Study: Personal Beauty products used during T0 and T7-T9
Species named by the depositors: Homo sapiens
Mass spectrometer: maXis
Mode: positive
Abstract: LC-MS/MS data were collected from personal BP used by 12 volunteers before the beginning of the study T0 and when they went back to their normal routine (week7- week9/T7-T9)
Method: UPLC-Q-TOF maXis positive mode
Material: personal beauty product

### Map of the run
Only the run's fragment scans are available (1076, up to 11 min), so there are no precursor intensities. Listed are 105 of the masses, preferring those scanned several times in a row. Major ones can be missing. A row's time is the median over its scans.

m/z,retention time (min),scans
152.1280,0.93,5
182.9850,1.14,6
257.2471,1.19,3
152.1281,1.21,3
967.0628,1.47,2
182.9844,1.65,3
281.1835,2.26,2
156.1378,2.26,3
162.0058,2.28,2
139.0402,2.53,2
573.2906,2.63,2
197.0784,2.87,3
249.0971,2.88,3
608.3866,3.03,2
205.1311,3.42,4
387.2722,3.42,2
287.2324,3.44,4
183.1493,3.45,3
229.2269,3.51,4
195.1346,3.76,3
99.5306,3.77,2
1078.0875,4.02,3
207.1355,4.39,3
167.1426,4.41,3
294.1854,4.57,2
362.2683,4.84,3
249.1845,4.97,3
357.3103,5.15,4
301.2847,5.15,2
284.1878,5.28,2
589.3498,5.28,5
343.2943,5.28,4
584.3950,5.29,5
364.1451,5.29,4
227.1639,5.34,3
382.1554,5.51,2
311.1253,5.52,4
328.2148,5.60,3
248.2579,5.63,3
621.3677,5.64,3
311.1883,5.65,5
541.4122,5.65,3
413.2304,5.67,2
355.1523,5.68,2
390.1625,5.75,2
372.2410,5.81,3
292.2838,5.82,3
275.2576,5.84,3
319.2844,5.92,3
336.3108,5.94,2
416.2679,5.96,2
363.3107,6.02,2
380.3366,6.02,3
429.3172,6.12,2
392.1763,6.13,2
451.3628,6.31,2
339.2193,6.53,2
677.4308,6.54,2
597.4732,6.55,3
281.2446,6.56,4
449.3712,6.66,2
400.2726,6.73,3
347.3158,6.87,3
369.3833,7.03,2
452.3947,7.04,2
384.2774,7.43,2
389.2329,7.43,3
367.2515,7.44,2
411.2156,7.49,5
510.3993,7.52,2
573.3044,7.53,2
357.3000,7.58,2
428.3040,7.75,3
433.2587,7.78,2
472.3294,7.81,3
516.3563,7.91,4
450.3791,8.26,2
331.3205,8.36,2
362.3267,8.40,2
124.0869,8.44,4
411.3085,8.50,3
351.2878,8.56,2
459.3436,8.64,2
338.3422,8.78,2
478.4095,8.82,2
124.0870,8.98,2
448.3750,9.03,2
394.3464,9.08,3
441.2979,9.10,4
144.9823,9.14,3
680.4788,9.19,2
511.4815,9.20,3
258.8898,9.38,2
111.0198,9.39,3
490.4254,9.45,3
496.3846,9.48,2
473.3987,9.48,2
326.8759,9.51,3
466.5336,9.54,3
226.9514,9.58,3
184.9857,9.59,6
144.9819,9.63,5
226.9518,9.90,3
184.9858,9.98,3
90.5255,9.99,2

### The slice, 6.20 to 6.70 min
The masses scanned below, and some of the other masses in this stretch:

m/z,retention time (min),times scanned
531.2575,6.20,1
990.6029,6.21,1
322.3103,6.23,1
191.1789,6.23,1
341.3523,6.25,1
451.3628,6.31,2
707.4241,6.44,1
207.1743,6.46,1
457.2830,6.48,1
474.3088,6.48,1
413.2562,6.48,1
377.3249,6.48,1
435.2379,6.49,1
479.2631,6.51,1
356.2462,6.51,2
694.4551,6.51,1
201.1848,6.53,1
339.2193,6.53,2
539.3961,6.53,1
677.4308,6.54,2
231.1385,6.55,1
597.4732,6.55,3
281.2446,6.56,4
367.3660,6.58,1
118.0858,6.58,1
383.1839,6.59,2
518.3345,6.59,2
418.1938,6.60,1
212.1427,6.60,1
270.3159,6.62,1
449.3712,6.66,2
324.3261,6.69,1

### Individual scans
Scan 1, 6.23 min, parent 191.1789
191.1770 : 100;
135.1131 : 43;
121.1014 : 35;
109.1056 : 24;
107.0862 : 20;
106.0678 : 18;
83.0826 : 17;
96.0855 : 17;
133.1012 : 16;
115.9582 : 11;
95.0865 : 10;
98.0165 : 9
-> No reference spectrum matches. No confident formula. By mass alone: 133.1012 C10H13+, 121.1014 C9H13+, 107.0862 C8H11+, 95.0865 C7H11+.

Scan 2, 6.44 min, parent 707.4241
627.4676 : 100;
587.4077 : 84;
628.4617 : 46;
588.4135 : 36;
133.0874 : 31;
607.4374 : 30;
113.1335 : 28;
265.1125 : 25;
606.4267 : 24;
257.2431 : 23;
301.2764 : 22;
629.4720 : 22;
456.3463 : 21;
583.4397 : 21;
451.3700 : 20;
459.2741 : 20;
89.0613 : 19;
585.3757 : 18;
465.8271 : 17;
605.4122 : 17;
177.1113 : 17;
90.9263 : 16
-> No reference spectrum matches. No confident formula. Mass differences fit SO3 to 627.4676. By mass alone: 113.1335 C8H17+.

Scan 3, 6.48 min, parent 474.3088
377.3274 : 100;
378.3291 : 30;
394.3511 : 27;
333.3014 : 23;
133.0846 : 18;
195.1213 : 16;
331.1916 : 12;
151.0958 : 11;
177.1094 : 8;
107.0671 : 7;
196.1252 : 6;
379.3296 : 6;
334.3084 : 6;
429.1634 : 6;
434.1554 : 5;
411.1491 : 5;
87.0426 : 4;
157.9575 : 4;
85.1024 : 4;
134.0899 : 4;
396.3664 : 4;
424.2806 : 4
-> Ion C21H48NO8S+, likely [M+NH4]+ of C21H44O8S; structure open. Class: Organic sulfuric acids and derivatives.
Candidates for C21H44O8S [M+NH4]+, with the chance of each:
- CCCCCCCCCCCCCOCCOCCOCCOCCOS(=O)(=O)O: 52%
- something else: 48%
Fragment ions:
- 87.0426 C4H7O2+
- 133.0846 C6H13O3+
- 151.0958 C6H15O4+
- 333.3014 C19H41O4+
- 377.3274 C21H45O5+ (loss of H3NO3S)

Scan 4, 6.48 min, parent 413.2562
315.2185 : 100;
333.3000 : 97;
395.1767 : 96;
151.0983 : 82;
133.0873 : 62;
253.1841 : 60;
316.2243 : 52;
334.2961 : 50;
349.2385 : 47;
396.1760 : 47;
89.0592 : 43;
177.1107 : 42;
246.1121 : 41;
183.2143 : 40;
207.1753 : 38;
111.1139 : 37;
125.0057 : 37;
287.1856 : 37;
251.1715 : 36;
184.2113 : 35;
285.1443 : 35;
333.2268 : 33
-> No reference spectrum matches. No confident formula. Mass differences fit CH2O2 + H2O to 349.2385, SO3 to 333.3000. By mass alone: 89.0592 C4H9O2+.

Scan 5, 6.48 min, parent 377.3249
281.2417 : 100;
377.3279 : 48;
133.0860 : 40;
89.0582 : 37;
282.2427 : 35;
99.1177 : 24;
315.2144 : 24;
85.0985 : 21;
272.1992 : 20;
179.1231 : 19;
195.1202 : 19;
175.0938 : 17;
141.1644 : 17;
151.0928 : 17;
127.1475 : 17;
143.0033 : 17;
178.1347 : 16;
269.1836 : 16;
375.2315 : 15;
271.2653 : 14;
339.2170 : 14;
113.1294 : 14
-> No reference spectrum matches. No confident formula. By mass alone: 141.1644 C10H21+, 127.1475 C9H19+, 99.1177 C7H15+, 89.0582 C4H9O2+.

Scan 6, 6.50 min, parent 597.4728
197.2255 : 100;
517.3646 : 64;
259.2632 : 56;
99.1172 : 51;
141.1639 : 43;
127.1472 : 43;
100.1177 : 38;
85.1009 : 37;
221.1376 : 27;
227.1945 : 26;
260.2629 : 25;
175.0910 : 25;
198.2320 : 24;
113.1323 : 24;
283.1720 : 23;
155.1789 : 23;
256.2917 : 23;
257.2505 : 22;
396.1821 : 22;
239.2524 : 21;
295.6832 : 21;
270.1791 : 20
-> Tentative composition C35H65O7+.

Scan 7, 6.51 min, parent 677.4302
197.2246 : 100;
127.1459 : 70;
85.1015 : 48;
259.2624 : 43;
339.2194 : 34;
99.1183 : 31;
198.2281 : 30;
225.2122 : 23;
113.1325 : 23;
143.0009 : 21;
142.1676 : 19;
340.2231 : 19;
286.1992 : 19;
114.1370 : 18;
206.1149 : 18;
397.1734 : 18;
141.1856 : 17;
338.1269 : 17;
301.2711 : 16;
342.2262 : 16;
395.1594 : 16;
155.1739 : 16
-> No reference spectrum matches. No confident formula. By mass alone: 113.1325 C8H17+, 85.1015 C6H13+.

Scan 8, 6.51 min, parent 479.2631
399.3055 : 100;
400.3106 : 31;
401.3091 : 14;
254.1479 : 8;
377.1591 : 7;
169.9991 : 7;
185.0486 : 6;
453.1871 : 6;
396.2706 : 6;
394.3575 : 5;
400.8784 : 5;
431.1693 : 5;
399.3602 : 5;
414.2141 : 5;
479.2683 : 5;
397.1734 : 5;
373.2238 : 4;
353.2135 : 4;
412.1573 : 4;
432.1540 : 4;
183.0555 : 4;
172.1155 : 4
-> Appears at about the same time as scan 3, and the two masses fit one molecule, C21H44O8S, as [M+NH4]+ there and [M+Na]+ here. That would make the ion C21H44NaO8S+.
Fragment ions:
- 185.0486 C5H13O5S+
- 377.1591 C15H30NaO7S+
- 399.3055 C21H44NaO5+ (loss of SO3)
- 479.2683 precursor

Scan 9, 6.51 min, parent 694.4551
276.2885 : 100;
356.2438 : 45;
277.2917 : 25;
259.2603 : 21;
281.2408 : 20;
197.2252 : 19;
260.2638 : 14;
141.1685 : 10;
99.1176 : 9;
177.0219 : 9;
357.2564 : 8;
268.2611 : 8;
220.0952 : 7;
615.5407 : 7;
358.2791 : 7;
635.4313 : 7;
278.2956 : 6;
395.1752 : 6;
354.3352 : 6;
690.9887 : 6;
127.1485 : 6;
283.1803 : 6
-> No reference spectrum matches. No confident formula. By mass alone: 127.1485 C9H19+, 99.1176 C7H15+.

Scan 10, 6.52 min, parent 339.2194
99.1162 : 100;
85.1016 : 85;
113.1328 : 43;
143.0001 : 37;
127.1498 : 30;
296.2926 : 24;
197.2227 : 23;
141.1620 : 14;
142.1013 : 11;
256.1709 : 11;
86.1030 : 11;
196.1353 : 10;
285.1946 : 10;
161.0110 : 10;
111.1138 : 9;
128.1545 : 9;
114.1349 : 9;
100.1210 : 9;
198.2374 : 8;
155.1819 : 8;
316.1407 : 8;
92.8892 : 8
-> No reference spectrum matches. No confident formula. By mass alone: 113.1328 C8H17+, 99.1162 C7H15+, 85.1016 C6H13+.

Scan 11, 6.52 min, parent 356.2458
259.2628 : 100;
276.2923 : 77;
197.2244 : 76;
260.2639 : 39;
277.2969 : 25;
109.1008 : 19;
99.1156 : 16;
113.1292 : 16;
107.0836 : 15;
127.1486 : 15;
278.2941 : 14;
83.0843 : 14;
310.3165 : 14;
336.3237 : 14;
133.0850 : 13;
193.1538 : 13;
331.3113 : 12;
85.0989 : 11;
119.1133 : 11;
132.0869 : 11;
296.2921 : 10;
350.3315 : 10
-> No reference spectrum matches. No confident formula. By mass alone: 127.1486 C9H19+, 99.1156 C7H15+, 83.0843 C6H11+.

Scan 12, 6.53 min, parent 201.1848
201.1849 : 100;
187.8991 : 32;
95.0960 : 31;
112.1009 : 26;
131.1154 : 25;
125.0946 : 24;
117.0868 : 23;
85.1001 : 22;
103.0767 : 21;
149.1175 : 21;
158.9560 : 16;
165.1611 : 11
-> Tentative composition C12H25O2+. Much of the strong signal is not assigned to this ion.

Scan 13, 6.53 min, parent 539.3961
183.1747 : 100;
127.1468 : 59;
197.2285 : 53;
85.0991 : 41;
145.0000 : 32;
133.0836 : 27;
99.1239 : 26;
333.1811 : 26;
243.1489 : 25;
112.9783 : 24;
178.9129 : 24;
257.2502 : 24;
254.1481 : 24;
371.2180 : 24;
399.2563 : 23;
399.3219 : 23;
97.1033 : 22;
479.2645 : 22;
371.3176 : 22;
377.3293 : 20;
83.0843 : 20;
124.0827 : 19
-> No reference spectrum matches. No confident formula. By mass alone: 127.1468 C9H19+, 83.0843 C6H11+.

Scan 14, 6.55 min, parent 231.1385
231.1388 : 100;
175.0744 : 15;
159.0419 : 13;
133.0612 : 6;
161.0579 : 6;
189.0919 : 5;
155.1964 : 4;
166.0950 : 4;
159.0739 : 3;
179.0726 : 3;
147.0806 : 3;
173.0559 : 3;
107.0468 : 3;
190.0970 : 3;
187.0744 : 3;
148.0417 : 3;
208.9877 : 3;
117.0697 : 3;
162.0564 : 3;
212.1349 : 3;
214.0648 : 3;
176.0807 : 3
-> Tentative composition C15H19O2+.

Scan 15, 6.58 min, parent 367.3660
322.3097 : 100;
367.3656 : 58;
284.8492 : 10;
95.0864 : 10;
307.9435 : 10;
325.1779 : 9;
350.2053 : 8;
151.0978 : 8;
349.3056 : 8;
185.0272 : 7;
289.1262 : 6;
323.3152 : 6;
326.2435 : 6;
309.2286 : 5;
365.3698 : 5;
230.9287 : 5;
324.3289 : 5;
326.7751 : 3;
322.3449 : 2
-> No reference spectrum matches. Formula candidates: C23H47N2O+, score 0.15. Mass differences fit C2H7N to 322.3097. By mass alone: 95.0864 C7H11+.

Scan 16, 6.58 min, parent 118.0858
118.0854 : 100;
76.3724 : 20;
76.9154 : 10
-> Tentative composition C5H12NO2+. A better scan would help confirm this.

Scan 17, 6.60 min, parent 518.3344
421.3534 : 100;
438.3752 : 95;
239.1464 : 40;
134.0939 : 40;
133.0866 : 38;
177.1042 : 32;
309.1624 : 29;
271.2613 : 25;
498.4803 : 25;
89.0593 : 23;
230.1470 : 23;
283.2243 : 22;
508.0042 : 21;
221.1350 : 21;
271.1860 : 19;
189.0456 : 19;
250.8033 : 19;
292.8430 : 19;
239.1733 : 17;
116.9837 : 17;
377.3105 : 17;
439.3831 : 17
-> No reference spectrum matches. No confident formula. Mass differences fit SO3 to 438.3752. By mass alone: 89.0593 C4H9O2+.

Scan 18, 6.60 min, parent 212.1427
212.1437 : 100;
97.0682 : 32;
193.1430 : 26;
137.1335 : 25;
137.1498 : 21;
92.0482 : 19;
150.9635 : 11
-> Tentative composition C15H18N+. A better scan would help confirm this.

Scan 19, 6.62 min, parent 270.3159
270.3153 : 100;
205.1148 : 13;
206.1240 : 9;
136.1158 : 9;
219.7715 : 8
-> Tentative composition C18H40N+.

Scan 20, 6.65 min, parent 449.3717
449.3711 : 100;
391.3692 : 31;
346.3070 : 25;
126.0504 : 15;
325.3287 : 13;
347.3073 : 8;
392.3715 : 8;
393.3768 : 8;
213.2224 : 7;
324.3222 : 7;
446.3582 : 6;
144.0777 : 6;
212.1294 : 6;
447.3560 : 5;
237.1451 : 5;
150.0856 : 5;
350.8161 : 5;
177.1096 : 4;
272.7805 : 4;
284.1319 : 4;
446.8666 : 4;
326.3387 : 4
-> Tentative composition C25H50N2NaO3+. A better scan would help confirm this.

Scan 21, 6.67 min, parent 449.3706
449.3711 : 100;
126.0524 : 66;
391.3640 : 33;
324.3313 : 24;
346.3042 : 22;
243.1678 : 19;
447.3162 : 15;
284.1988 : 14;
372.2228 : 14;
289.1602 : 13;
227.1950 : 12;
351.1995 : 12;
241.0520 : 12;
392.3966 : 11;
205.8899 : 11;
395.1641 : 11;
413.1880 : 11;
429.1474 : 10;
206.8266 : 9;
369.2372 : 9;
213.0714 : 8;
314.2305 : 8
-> Tentative composition C25H50N2NaO3+. A better scan would help confirm this.

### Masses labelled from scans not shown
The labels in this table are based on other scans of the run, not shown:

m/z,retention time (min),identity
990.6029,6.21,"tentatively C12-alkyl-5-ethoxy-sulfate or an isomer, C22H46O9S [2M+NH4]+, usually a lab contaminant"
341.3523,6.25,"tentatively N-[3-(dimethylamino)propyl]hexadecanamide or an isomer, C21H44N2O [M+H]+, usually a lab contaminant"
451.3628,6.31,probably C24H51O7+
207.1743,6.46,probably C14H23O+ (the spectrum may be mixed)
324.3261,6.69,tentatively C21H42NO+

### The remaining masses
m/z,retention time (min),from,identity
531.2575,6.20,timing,"probably [M+2Na-H]+ of the molecule that gives 990.6029 (tentatively C12-alkyl-5-ethoxy-sulfate or an isomer), usually a lab contaminant"
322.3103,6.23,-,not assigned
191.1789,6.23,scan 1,not assigned
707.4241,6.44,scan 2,not assigned
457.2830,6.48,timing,probably [M+H]+ of the molecule that gives 474.3088 (C21H44O8S)
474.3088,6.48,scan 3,probably C21H44O8S [M+NH4]+
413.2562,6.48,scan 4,not assigned
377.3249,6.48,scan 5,not assigned
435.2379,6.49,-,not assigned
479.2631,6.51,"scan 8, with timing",probably [M+Na]+ of the molecule that gives 474.3088 (C21H44O8S)
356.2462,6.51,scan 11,not assigned
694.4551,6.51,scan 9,not assigned
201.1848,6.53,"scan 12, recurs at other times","tentatively C12H25O2+ (the spectrum may be mixed) (perhaps background, or a peak's tail)"
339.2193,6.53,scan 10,not assigned
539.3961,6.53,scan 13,not assigned
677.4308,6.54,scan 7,not assigned
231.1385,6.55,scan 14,tentatively C15H19O2+
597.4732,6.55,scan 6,tentatively C35H65O7+
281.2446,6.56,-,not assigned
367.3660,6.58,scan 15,not assigned
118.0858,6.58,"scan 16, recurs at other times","tentatively C5H12NO2+ (perhaps background, or a peak's tail)"
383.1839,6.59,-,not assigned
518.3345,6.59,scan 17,not assigned
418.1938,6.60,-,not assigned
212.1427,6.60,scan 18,tentatively C15H18N+
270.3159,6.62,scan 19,tentatively C18H40N+
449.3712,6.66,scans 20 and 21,tentatively C25H50N2NaO3+

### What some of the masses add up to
- At 6.21 min, 2 masses probably come from one molecule, tentatively C12-alkyl-5-ethoxy-sulfate or an isomer (C22H46O9S), usually a lab contaminant: 990.6029 [2M+NH4]+ and 531.2575 [M+2Na-H]+.
- At 6.48 min, 3 masses probably come from one molecule, C21H44O8S: 474.3088 [M+NH4]+, 457.2830 [M+H]+ and 479.2631 [M+Na]+.